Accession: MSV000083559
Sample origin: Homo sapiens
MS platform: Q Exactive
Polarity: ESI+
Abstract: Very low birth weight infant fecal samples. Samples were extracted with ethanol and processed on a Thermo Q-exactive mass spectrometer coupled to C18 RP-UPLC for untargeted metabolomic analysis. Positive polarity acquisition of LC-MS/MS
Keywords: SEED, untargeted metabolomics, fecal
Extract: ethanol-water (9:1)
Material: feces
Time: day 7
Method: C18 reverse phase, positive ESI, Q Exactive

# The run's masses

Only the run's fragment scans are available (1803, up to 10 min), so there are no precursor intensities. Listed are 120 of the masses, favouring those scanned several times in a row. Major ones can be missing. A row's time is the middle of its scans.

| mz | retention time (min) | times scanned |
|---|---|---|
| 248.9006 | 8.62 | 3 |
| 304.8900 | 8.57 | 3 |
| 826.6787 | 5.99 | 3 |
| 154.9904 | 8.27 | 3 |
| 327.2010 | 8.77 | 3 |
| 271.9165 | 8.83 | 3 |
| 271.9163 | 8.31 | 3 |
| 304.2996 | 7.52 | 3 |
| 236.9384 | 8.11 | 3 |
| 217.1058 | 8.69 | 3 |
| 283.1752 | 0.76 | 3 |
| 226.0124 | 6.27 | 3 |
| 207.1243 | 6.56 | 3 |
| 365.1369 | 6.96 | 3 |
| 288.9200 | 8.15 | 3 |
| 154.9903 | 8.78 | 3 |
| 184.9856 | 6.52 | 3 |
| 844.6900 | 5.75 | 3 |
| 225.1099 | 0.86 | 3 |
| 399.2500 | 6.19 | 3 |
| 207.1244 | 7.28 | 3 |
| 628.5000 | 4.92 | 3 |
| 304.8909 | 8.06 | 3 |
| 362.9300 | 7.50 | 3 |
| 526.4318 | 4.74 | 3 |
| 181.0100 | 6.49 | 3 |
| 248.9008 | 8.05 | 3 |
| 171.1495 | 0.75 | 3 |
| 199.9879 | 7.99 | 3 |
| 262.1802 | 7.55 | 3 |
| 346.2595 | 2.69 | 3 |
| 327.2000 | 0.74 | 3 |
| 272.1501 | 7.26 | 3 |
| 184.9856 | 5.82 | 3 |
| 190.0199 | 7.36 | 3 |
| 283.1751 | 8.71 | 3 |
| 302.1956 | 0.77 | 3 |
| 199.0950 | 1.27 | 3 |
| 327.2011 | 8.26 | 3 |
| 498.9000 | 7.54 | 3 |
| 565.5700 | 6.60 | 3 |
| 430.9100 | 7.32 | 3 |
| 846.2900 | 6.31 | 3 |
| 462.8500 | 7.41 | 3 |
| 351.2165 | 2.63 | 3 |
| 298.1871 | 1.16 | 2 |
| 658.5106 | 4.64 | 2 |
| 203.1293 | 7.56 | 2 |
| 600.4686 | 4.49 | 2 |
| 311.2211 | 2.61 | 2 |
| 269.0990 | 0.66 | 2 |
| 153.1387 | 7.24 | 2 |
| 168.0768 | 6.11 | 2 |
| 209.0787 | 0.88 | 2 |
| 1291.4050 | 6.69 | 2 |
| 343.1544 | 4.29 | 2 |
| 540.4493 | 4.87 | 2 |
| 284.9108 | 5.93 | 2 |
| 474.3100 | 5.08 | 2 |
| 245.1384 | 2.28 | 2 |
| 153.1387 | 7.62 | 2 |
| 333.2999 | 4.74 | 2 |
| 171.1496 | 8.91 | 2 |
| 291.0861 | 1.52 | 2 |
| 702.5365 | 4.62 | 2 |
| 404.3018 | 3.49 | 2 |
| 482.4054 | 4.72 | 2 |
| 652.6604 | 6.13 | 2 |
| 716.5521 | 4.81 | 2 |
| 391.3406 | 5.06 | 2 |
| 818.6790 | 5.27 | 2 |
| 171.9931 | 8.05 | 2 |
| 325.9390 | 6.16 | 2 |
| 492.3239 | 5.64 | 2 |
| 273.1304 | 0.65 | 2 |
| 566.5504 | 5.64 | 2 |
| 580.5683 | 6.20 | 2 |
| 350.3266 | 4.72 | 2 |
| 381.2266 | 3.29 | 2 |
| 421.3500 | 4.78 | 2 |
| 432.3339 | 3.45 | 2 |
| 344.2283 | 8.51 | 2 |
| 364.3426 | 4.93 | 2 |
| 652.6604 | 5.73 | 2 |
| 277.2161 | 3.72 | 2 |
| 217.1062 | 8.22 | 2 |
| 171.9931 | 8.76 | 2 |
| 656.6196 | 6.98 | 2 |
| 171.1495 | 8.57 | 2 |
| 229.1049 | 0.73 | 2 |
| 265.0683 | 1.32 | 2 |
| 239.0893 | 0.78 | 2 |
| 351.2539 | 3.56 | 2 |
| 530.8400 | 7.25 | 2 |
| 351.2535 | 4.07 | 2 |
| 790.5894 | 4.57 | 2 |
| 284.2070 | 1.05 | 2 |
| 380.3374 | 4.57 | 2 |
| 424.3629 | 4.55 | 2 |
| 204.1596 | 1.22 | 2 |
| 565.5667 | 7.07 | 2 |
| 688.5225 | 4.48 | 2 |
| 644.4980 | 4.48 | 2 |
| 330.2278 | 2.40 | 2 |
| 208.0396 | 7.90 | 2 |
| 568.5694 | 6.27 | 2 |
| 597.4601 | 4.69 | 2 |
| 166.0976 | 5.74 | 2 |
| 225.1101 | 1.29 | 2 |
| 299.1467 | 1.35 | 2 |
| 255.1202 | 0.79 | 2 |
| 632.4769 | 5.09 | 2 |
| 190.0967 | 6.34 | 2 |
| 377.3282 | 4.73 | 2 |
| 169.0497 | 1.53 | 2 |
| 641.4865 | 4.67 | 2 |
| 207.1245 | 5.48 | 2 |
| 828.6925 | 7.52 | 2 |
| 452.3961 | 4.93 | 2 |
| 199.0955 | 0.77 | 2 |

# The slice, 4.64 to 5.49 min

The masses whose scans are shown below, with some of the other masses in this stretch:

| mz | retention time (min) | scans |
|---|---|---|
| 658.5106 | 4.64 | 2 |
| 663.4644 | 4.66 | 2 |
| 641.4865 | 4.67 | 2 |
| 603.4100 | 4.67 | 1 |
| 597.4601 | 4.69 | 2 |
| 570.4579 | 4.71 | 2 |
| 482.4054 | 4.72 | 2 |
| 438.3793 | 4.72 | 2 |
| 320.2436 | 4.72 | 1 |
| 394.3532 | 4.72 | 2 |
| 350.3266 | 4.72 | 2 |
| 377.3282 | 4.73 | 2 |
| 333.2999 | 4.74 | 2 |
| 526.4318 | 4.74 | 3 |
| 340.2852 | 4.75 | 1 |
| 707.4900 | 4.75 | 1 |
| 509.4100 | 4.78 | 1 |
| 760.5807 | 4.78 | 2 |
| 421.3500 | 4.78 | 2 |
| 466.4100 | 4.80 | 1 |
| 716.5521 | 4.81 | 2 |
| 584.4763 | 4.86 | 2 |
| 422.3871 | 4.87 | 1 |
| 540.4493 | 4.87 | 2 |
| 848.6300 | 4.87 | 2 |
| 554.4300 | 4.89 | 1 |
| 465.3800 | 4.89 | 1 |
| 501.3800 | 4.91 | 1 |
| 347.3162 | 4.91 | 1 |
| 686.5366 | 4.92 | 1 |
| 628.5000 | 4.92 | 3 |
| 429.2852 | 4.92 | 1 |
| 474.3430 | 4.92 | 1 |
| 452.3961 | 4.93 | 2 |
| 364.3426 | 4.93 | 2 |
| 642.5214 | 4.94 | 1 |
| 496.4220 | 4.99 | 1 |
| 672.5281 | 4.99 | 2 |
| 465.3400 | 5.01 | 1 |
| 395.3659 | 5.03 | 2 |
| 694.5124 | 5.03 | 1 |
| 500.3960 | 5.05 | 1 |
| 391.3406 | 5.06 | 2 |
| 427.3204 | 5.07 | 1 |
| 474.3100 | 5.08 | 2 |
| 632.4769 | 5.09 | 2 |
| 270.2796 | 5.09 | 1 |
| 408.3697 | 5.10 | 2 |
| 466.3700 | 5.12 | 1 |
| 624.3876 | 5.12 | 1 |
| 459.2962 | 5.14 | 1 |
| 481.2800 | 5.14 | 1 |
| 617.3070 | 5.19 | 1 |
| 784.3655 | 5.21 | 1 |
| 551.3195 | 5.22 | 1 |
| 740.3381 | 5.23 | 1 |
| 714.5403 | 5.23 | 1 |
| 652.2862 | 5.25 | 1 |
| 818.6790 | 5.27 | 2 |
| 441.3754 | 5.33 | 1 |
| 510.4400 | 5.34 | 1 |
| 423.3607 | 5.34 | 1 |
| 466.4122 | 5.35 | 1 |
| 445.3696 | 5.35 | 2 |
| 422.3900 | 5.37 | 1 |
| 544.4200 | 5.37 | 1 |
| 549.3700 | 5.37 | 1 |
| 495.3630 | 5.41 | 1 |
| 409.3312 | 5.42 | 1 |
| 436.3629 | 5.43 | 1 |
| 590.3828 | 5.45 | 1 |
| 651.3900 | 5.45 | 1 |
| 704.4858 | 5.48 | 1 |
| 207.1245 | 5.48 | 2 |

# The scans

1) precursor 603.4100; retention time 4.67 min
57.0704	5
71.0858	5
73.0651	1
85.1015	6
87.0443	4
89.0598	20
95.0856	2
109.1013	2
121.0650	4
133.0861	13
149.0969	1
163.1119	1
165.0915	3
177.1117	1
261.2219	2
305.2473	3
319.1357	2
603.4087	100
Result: Likely formula C30H60O10 ([M+Na]+, ion C30H60NaO10+). Estimated probability 0.74.
Fragment ions:
57.0704 C4H9+
71.0858 C5H11+
73.0651 C4H9O+
85.1015 C6H13+
87.0443 C4H7O2+
89.0598 C4H9O2+
95.0856 C7H11+
109.1013 C8H13+
121.0650 C8H9O+
133.0861 C6H13O3+
149.0969 C10H13O+
163.1119 C11H15O+
165.0915 C10H13O2+
177.1117 C8H17O4+
261.2219 C18H29O+
319.1357 C12H24NaO8+
603.4087 C30H60NaO10+ (precursor)

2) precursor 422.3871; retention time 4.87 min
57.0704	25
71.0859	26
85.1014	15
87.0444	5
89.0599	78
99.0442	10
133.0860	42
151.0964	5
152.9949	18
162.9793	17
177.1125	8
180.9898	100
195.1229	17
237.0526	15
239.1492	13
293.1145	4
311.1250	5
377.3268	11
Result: Ion formula probably C23H52NO5+. A better scan would help confirm this. Estimated probability 0.72.
Fragment ions:
57.0704 C4H9+
71.0859 C5H11+
85.1014 C6H13+
87.0444 C4H7O2+
99.0442 C5H7O2+
151.0964 C6H15O4+
195.1229 C8H19O5+
377.3268 C21H45O5+
Structure candidates for C23H48O5 [M+NH4]+, most likely first:
2-[2-[2-(2-pentadecoxyethoxy)ethoxy]ethoxy]ethanol, CCCCCCCCCCCCCCCOCCOCCOCCOCCO: 33%
other: 67%

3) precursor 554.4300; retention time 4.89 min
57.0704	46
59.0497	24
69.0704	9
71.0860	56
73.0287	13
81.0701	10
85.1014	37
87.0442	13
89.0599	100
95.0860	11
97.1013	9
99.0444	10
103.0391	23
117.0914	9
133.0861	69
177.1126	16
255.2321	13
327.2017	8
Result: Ion formula probably C28H60NO9+. A better scan would help confirm this. Estimated probability 0.71.
Fragment ions:
57.0704 C4H9+
59.0497 C3H7O+
69.0704 C5H9+
71.0860 C5H11+
73.0287 C3H5O2+
81.0701 C6H9+
85.1014 C6H13+
87.0442 C4H7O2+
89.0599 C4H9O2+
95.0860 C7H11+
97.1013 C7H13+
99.0444 C5H7O2+
103.0391 C4H7O3+
117.0914 C6H13O2+
133.0861 C6H13O3+
177.1126 C8H17O4+
255.2321 C16H31O2+
327.2017 C14H31O8+
Structure candidates for C28H56O9 [M+NH4]+, most likely first:
CCCCCCCCCCCCCC(=O)OCCOCCOCCOCCOCCOCCOCCO: 46%
other: 54%

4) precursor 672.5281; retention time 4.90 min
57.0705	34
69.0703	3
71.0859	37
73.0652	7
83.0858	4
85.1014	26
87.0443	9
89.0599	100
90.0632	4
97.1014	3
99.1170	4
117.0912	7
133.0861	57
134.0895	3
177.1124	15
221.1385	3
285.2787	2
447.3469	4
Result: Tentatively CCCCCCCCCCCCCCOCCOCCOCCOCCOCCOCCOCCOCCOCCOCCO or a related isomer (C34H70O11, [M+NH4]+). Estimated probability 0.59.
Fragment ions:
57.0705 C4H9+
71.0859 C5H11+
73.0652 C4H9O+
85.1014 C6H13+
87.0443 C4H7O2+
89.0599 C4H9O2+
117.0912 C6H13O2+
133.0861 C6H13O3+
177.1124 C8H17O4+

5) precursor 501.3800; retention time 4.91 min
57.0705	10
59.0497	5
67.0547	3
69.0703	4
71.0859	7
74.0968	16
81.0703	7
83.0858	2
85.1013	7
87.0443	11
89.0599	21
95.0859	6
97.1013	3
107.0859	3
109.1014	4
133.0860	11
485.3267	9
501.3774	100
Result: Ion formula probably C26H54NaO7+. Another ion of the same compound would help confirm this. Estimated probability 0.58.
Fragment ions:
57.0705 C4H9+
59.0497 C3H7O+
67.0547 C5H7+
69.0703 C5H9+
71.0859 C5H11+
81.0703 C6H9+
83.0858 C6H11+
85.1013 C6H13+
87.0443 C4H7O2+
95.0859 C7H11+
97.1013 C7H13+
107.0859 C8H11+
109.1014 C8H13+
501.3774 C26H54NaO7+ (precursor)

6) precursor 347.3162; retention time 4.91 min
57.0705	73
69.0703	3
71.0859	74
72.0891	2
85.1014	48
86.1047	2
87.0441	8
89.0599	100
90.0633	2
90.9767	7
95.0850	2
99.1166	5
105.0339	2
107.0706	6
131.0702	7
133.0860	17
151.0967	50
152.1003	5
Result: [M+H]+ of C20H42O4; probably 2-[2-(2-tetradecoxyethoxy)ethoxy]ethanol, CCCCCCCCCCCCCCOCCOCCOCCO or a near isomer. Estimated probability 0.70.
Fragment ions:
57.0705 C4H9+
71.0859 C5H11+
85.1014 C6H13+
87.0441 C4H7O2+
99.1166 C7H15+
107.0706 C4H11O3+
131.0702 C6H11O3+
151.0967 C6H15O4+

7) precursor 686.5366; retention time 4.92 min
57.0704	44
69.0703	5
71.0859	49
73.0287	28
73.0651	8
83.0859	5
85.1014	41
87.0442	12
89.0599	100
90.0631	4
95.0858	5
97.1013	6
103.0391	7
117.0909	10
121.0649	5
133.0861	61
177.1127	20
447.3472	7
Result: Tentatively CCCCCCCCCCCCCCCOCCOCCOCCOCCOCCOCCOCCOCCOCCOCCO or a related isomer (C35H72O11, [M+NH4]+). Estimated probability 0.53.
Fragment ions:
57.0704 C4H9+
69.0703 C5H9+
71.0859 C5H11+
73.0287 C3H5O2+
73.0651 C4H9O+
83.0859 C6H11+
85.1014 C6H13+
87.0442 C4H7O2+
89.0599 C4H9O2+
95.0858 C7H11+
97.1013 C7H13+
103.0391 C4H7O3+
117.0909 C6H13O2+
121.0649 C8H9O+
133.0861 C6H13O3+
177.1127 C8H17O4+
Structure candidates for C35H72O11 [M+NH4]+, most likely first:
CCCCCCCCCCCCCCCOCCOCCOCCOCCOCCOCCOCCOCCOCCOCCO: 40%
other: 60%

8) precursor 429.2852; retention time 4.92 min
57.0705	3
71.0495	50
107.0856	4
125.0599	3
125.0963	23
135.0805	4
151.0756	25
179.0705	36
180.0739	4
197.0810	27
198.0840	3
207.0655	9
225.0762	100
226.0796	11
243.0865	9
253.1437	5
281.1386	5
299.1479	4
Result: Likely formula C23H40O7 ([M+H]+, ion C23H41O7+). Estimated probability 0.89.
Fragment ions:
71.0495 C4H7O+
125.0963 C8H13O+
135.0805 C9H11O+
151.0756 C9H11O2+
179.0705 C10H11O3+
197.0810 C10H13O4+
207.0655 C11H11O4+
225.0762 C11H13O5+
243.0865 C11H15O6+
253.1437 C14H21O4+

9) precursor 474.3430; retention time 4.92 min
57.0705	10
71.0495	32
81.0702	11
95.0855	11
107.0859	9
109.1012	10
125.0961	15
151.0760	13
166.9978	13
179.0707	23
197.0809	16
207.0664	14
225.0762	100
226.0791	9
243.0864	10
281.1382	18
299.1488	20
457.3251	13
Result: Low-mass fragments fit 109.1012 C8H13+, 107.0859 C8H11+, 95.0855 C7H11+, 81.0702 C6H9+, 57.0705 C4H9+. Formula: undetermined. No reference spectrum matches.

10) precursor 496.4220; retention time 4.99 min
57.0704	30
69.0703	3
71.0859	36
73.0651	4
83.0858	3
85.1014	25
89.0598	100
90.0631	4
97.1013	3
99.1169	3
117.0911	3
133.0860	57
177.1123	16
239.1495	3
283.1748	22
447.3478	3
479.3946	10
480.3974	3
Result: Tentatively 3,6,9,12,15,18-Hexaoxadotriacontan-1-ol, CCCCCCCCCCCCCCOCCOCCOCCOCCOCCOCCO or a related isomer (C26H54O7, [M+NH4]+). Estimated probability 0.58.
Fragment ions:
57.0704 C4H9+
71.0859 C5H11+
85.1014 C6H13+
283.1748 C12H27O7+
479.3946 C26H55O7+

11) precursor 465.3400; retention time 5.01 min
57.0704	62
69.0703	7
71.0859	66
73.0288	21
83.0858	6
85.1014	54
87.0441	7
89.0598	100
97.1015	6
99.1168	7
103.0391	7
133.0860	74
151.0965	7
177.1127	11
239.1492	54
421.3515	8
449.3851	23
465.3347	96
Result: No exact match. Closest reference: Laureth-5, CCCCCCCCCCCCOCCOCCOCCOCCOCCO ([M+H]+ 407.3367), shifted by +58.0055 (+C2H2O2). (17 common, 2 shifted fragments) Formula C24H48O8, [M+H]+. Treat the relationship as a lead only.
Fragment ions:
57.0704 C4H9+
69.0703 C5H9+
71.0859 C5H11+
83.0858 C6H11+
85.1014 C6H13+
87.0441 C4H7O2+
89.0598 C4H9O2+
97.1015 C7H13+
99.1168 C7H15+
103.0391 C4H7O3+
133.0860 C6H13O3+
151.0965 C6H15O4+
177.1127 C8H17O4+
239.1492 C10H23O6+

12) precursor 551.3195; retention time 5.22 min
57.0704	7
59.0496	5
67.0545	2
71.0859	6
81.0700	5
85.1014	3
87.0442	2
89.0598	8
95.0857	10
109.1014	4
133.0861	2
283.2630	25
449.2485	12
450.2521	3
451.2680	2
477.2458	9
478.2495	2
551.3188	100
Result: Likely formula C28H48O9 ([M+Na]+, ion C28H48NaO9+). Estimated probability 0.74.
Fragment ions:
57.0704 C4H9+
59.0496 C3H7O+
67.0545 C5H7+
71.0859 C5H11+
81.0700 C6H9+
85.1014 C6H13+
87.0442 C4H7O2+
89.0598 C4H9O2+
95.0857 C7H11+
109.1014 C8H13+
133.0861 C6H13O3+
283.2630 C18H35O2+
449.2485 C23H38NaO7+
477.2458 C24H38NaO8+
551.3188 C28H48NaO9+ (precursor)

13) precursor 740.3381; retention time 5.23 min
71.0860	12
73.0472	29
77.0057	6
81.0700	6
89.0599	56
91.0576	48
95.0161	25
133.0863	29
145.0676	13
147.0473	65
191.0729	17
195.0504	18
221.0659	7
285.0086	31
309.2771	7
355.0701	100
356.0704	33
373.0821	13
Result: Low-mass fragments fit 89.0599 C4H9O2+, 81.0700 C6H9+, 71.0860 C5H11+. Formula: undetermined. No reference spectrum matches.

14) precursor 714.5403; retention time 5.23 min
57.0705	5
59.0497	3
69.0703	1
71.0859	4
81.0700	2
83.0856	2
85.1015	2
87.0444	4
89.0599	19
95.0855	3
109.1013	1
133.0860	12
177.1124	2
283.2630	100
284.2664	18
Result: [M+NH4]+ of C36H72O12; probably CCCCCCCCCCCCCCCC(=O)OCCOCCOCCOCCOCCOCCOCCOCCOCCOCCO or a near isomer. Estimated probability 0.73.
Fragment ions:
57.0705 C4H9+
71.0859 C5H11+
87.0444 C4H7O2+
89.0599 C4H9O2+
133.0860 C6H13O3+
283.2630 C18H35O2+

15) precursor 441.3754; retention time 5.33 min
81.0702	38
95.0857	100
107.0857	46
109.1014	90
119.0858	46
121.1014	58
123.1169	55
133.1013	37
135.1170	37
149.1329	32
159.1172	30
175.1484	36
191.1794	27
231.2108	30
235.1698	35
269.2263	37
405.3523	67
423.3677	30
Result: Ion formula probably C30H49O2+. A better scan would help confirm this. Estimated probability 0.76.
Fragment ions:
81.0702 C6H9+
95.0857 C7H11+
107.0857 C8H11+
109.1014 C8H13+
119.0858 C9H11+
121.1014 C9H13+
123.1169 C9H15+
133.1013 C10H13+
135.1170 C10H15+
149.1329 C11H17+
159.1172 C12H15+
175.1484 C13H19+
191.1794 C14H23+
231.2108 C17H27+
235.1698 C15H23O2+
269.2263 C20H29+
405.3523 C30H45+

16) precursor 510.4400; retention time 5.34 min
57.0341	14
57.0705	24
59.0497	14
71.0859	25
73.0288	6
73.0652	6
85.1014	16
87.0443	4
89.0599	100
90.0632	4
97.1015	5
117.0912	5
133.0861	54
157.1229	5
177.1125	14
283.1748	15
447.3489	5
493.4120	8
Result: Tentatively CCCCCCCCCCCCCCCOCCOCCOCCOCCOCCOCCO or a related isomer (C27H56O7, [M+NH4]+). Estimated probability 0.62.
Fragment ions:
57.0341 C3H5O+
57.0705 C4H9+
59.0497 C3H7O+
71.0859 C5H11+
73.0288 C3H5O2+
73.0652 C4H9O+
85.1014 C6H13+
97.1015 C7H13+
117.0912 C6H13O2+
157.1229 C9H17O2+
283.1748 C12H27O7+
493.4120 C27H57O7+

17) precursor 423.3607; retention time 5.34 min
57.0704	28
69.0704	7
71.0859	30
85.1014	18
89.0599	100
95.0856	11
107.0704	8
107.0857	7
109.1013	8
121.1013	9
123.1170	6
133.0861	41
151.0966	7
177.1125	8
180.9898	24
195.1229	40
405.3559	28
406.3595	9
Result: Ion formula probably C30H47O+. Another ion of the same compound would help confirm this. Much of the strong signal is not assigned to this ion.

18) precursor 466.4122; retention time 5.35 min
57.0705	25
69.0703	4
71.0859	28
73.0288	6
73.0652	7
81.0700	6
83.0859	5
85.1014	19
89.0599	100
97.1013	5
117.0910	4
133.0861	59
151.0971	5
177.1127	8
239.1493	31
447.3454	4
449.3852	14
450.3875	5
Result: Tentatively CCCCCCCCCCCCCCCOCCOCCOCCOCCOCCO or a related isomer (C25H52O6, [M+NH4]+). Estimated probability 0.56.
Fragment ions:
57.0705 C4H9+
69.0703 C5H9+
71.0859 C5H11+
73.0288 C3H5O2+
73.0652 C4H9O+
81.0700 C6H9+
83.0859 C6H11+
85.1014 C6H13+
97.1013 C7H13+
117.0910 C6H13O2+
151.0971 C6H15O4+
239.1493 C10H23O6+
449.3852 C25H53O6+

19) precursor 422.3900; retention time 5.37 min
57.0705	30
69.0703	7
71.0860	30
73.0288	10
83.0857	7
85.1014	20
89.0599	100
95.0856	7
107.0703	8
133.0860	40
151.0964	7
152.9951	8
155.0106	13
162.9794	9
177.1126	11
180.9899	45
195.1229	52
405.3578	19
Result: Low-mass fragments fit 107.0703 C4H11O3+, 95.0856 C7H11+, 89.0599 C4H9O2+, 85.1014 C6H13+, 83.0857 C6H11+, 73.0288 C3H5O2+, 71.0860 C5H11+, 69.0703 C5H9+, 57.0705 C4H9+. Formula: undetermined. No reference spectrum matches.

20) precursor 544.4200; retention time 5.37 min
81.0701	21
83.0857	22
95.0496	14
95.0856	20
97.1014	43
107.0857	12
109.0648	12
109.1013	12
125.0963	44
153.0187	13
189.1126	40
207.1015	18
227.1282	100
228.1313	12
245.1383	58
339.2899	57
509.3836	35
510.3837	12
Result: Ion formula probably C30H58NO7+.
Fragment ions:
81.0701 C6H9+
83.0857 C6H11+
95.0496 C6H7O+
95.0856 C7H11+
97.1014 C7H13+
107.0857 C8H11+
109.0648 C7H9O+
109.1013 C8H13+
125.0963 C8H13O+
153.0187 C7H5O4+
189.1126 C9H17O4+
207.1015 C12H15O3+
227.1282 C12H19O4+
245.1383 C12H21O5+
339.2899 C21H39O3+
509.3836 C30H53O6+

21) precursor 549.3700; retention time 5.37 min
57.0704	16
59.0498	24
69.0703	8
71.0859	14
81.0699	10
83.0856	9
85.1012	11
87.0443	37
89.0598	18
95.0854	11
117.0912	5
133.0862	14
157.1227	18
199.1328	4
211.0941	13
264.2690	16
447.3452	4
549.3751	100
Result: Low-mass fragments fit 95.0854 C7H11+, 89.0598 C4H9O2+, 87.0443 C4H7O2+, 85.1012 C6H13+, 83.0856 C6H11+, 81.0699 C6H9+, 71.0859 C5H11+, 69.0703 C5H9+, 59.0498 C3H7O+, 57.0704 C4H9+. Formula: undetermined. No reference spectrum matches.

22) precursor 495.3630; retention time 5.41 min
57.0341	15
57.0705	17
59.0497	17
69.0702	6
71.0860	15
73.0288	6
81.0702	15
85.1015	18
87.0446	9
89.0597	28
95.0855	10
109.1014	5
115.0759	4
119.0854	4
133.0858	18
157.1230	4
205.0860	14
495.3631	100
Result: Ion formula probably C27H52NaO6+. Another ion of the same compound would help confirm this. Estimated probability 0.58.
Fragment ions:
57.0341 C3H5O+
57.0705 C4H9+
59.0497 C3H7O+
69.0702 C5H9+
71.0860 C5H11+
73.0288 C3H5O2+
81.0702 C6H9+
85.1015 C6H13+
87.0446 C4H7O2+
95.0855 C7H11+
109.1014 C8H13+
115.0759 C6H11O2+
119.0854 C9H11+
157.1230 C9H17O2+
495.3631 C27H52NaO6+ (precursor)

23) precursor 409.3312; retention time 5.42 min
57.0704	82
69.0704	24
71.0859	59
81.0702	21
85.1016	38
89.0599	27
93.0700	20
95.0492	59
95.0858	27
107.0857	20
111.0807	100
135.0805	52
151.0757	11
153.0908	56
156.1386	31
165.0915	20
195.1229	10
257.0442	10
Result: Likely formula C25H44O4 ([M+H]+, ion C25H45O4+). Estimated probability 0.75.
Fragment ions:
57.0704 C4H9+
69.0704 C5H9+
71.0859 C5H11+
81.0702 C6H9+
85.1016 C6H13+
93.0700 C7H9+
95.0492 C6H7O+
95.0858 C7H11+
107.0857 C8H11+
111.0807 C7H11O+
135.0805 C9H11O+
151.0757 C9H11O2+
153.0908 C9H13O2+
165.0915 C10H13O2+

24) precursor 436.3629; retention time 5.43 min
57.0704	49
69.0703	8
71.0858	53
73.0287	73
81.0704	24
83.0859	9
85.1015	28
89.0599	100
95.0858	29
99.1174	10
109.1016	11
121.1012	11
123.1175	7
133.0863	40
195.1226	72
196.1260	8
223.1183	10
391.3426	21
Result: Likely formula C23H46O6 ([M+NH4]+, ion C23H50NO6+). Estimated probability 0.87.
Fragment ions:
57.0704 C4H9+
69.0703 C5H9+
71.0858 C5H11+
73.0287 C3H5O2+
81.0704 C6H9+
83.0859 C6H11+
85.1015 C6H13+
95.0858 C7H11+
99.1174 C7H15+
109.1016 C8H13+
121.1012 C9H13+
123.1175 C9H15+
195.1226 C8H19O5+
223.1183 C9H19O6+
391.3426 C22H47O5+
Structure candidates for C23H46O6 [M+NH4]+, most likely first:
CCCCCCCCCCCCCCOCCOCCOCCOCCOC=O (in silico): 21%
other: 79%

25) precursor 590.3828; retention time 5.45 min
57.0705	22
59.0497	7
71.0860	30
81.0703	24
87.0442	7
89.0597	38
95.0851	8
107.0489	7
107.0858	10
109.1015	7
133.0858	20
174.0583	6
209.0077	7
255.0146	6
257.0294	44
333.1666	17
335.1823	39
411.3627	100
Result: Low-mass fragments fit 109.1015 C8H13+, 107.0858 C8H11+, 95.0851 C7H11+, 89.0597 C4H9O2+, 87.0442 C4H7O2+, 81.0703 C6H9+, 71.0860 C5H11+, 59.0497 C3H7O+, 57.0705 C4H9+. Formula: undetermined. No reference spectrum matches.

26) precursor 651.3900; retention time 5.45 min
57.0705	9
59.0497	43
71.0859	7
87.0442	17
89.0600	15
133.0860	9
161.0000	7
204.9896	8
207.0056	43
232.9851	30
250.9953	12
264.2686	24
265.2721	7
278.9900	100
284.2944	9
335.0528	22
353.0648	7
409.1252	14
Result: Low-mass fragments fit 89.0600 C4H9O2+, 87.0442 C4H7O2+, 71.0859 C5H11+, 59.0497 C3H7O+, 57.0705 C4H9+. Formula: undetermined. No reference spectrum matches.

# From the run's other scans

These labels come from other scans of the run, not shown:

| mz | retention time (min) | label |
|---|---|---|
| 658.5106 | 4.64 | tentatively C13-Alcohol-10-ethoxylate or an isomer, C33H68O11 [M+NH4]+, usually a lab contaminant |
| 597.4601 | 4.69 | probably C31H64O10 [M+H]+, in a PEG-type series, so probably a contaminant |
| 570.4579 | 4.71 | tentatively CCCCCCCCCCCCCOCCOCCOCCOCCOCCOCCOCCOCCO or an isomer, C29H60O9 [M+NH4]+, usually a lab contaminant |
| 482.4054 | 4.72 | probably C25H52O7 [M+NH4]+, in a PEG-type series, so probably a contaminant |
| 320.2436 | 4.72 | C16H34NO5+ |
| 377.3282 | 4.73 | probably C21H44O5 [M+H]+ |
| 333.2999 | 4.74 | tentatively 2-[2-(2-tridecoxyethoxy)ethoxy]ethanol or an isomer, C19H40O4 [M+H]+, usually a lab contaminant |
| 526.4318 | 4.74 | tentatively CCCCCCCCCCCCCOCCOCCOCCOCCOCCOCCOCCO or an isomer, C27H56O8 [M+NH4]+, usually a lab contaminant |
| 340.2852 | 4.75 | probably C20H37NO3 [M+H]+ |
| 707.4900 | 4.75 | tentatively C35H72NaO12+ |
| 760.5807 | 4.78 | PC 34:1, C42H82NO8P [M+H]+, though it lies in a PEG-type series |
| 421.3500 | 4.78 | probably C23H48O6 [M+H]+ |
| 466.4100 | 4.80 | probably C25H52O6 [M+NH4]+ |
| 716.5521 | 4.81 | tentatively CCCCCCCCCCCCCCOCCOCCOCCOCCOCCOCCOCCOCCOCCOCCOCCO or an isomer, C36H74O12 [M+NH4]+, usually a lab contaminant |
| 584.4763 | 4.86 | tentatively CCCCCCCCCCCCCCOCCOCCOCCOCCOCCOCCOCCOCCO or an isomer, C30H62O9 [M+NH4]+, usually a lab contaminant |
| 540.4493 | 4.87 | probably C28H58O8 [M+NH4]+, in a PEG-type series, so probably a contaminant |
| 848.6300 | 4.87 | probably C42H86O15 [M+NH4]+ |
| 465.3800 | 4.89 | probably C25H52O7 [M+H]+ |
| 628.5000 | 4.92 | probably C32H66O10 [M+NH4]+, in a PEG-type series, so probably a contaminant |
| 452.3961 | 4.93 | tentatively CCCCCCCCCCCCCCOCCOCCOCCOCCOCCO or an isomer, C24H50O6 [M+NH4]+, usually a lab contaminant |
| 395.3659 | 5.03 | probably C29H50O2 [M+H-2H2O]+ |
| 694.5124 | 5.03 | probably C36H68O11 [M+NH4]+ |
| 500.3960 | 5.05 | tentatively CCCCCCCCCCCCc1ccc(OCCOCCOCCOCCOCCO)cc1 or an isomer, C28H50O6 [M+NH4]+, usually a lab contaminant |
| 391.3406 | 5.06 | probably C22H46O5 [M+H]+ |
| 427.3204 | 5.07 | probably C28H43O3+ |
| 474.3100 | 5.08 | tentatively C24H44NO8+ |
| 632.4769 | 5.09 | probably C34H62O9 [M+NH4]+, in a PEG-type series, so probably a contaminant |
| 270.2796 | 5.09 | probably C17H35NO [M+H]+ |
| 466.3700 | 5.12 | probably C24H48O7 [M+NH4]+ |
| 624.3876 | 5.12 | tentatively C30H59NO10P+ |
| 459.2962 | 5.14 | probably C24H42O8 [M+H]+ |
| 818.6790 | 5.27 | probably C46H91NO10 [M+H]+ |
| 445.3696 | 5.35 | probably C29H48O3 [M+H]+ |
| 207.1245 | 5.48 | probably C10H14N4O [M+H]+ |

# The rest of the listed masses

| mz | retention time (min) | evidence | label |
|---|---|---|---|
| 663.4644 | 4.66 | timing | probably [M+Na]+ of the molecule that gives 658.5106 (tentatively C13-Alcohol-10-ethoxylate or an isomer), usually a lab contaminant |
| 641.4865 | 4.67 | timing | probably [M+H]+ of the molecule that gives 658.5106 (tentatively C13-Alcohol-10-ethoxylate or an isomer), usually a lab contaminant |
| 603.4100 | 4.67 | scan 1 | probably C30H60O10 [M+Na]+ |
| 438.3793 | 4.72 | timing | probably [M+NH4]+ of the molecule that gives 421.3500 (C23H48O6) |
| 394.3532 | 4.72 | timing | probably [M+NH4]+ of the molecule that gives 377.3282 (C21H44O5) |
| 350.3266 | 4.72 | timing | probably [M+NH4]+ of the molecule that gives 333.2999 (tentatively 2-[2-(2-tridecoxyethoxy)ethoxy]ethanol or an isomer), usually a lab contaminant |
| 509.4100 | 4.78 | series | likely a PEG-type polymer or detergent, in a series 44.026 Da apart in neutral mass |
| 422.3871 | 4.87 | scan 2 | tentatively C23H52NO5+ |
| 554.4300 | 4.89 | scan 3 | tentatively C28H60NO9+ |
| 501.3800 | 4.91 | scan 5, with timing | probably [M+Na]+ of the molecule that gives 496.4220 (tentatively 3,6,9,12,15,18-Hexaoxadotriacontan-1-ol or an isomer), usually a lab contaminant |
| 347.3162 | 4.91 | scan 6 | likely 2-[2-(2-tetradecoxyethoxy)ethoxy]ethanol or an isomer, C20H42O4 [M+H]+, usually a lab contaminant |
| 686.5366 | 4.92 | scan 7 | tentatively CCCCCCCCCCCCCCCOCCOCCOCCOCCOCCOCCOCCOCCOCCOCCO or an isomer, C35H72O11 [M+NH4]+, usually a lab contaminant |
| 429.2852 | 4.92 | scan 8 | probably C23H40O7 [M+H]+ |
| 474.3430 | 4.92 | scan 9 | unlabelled |
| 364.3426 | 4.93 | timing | probably [M+NH4]+ of the molecule that gives 347.3162 (likely 2-[2-(2-tetradecoxyethoxy)ethoxy]ethanol or an isomer), usually a lab contaminant |
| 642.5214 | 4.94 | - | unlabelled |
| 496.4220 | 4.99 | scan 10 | tentatively 3,6,9,12,15,18-Hexaoxadotriacontan-1-ol or an isomer, C26H54O7 [M+NH4]+, usually a lab contaminant |
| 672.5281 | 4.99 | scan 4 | tentatively CCCCCCCCCCCCCCOCCOCCOCCOCCOCCOCCOCCOCCOCCOCCO or an isomer, C34H70O11 [M+NH4]+, usually a lab contaminant |
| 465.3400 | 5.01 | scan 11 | probably C24H48O8 [M+H]+ |
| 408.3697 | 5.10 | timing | probably [M+NH4]+ of the molecule that gives 391.3406 (C22H46O5) |
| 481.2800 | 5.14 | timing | probably [M+Na]+ of the molecule that gives 459.2962 (C24H42O8) |
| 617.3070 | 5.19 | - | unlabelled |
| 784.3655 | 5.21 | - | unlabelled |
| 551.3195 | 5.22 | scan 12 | probably C28H48O9 [M+Na]+ |
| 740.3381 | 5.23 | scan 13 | unlabelled |
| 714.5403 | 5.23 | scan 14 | likely CCCCCCCCCCCCCCCC(=O)OCCOCCOCCOCCOCCOCCOCCOCCOCCOCCO or an isomer, C36H72O12 [M+NH4]+, usually a lab contaminant |
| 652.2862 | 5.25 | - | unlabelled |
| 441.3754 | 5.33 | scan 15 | tentatively C30H49O2+ |
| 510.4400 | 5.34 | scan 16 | tentatively CCCCCCCCCCCCCCCOCCOCCOCCOCCOCCOCCO or an isomer, C27H56O7 [M+NH4]+, usually a lab contaminant |
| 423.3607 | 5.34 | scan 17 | tentatively C30H47O+ (the spectrum may be mixed) |
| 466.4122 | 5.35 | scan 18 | tentatively CCCCCCCCCCCCCCCOCCOCCOCCOCCOCCO or an isomer, C25H52O6 [M+NH4]+, usually a lab contaminant |
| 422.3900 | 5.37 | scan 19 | unlabelled |
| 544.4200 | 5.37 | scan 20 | tentatively C30H58NO7+ |
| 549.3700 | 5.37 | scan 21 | unlabelled |
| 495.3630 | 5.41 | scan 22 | tentatively C27H52NaO6+ |
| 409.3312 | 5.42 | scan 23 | probably C25H44O4 [M+H]+ |
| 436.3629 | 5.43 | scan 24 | probably C23H46O6 [M+NH4]+ |
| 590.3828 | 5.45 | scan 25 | unlabelled |
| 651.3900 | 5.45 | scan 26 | unlabelled |
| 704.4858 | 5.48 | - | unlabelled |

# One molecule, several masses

- At 4.64 min, 3 masses probably come from one molecule, tentatively C13-Alcohol-10-ethoxylate or an isomer (C33H68O11), usually a lab contaminant: 658.5106 [M+NH4]+, 641.4865 [M+H]+ and 663.4644 [M+Na]+.
- At 4.73 min, 2 masses probably come from one molecule, C21H44O5: 377.3282 [M+H]+ and 394.3532 [M+NH4]+.
- At 4.74 min, 2 masses probably come from one molecule, tentatively 2-[2-(2-tridecoxyethoxy)ethoxy]ethanol or an isomer (C19H40O4), usually a lab contaminant: 333.2999 [M+H]+ and 350.3266 [M+NH4]+.
- At 4.78 min, 2 masses probably come from one molecule, C23H48O6: 421.3500 [M+H]+ and 438.3793 [M+NH4]+.
- At 4.91 min, 2 masses probably come from one molecule, likely 2-[2-(2-tetradecoxyethoxy)ethoxy]ethanol or an isomer (C20H42O4), usually a lab contaminant: 347.3162 [M+H]+ and 364.3426 [M+NH4]+.
- At 4.99 min, 2 masses probably come from one molecule, tentatively 3,6,9,12,15,18-Hexaoxadotriacontan-1-ol or an isomer (C26H54O7), usually a lab contaminant: 496.4220 [M+NH4]+ and 501.3800 [M+Na]+.
- At 5.06 min, 2 masses probably come from one molecule, C22H46O5: 391.3406 [M+H]+ and 408.3697 [M+NH4]+.
- At 5.14 min, 2 masses probably come from one molecule, C24H42O8: 459.2962 [M+H]+ and 481.2800 [M+Na]+.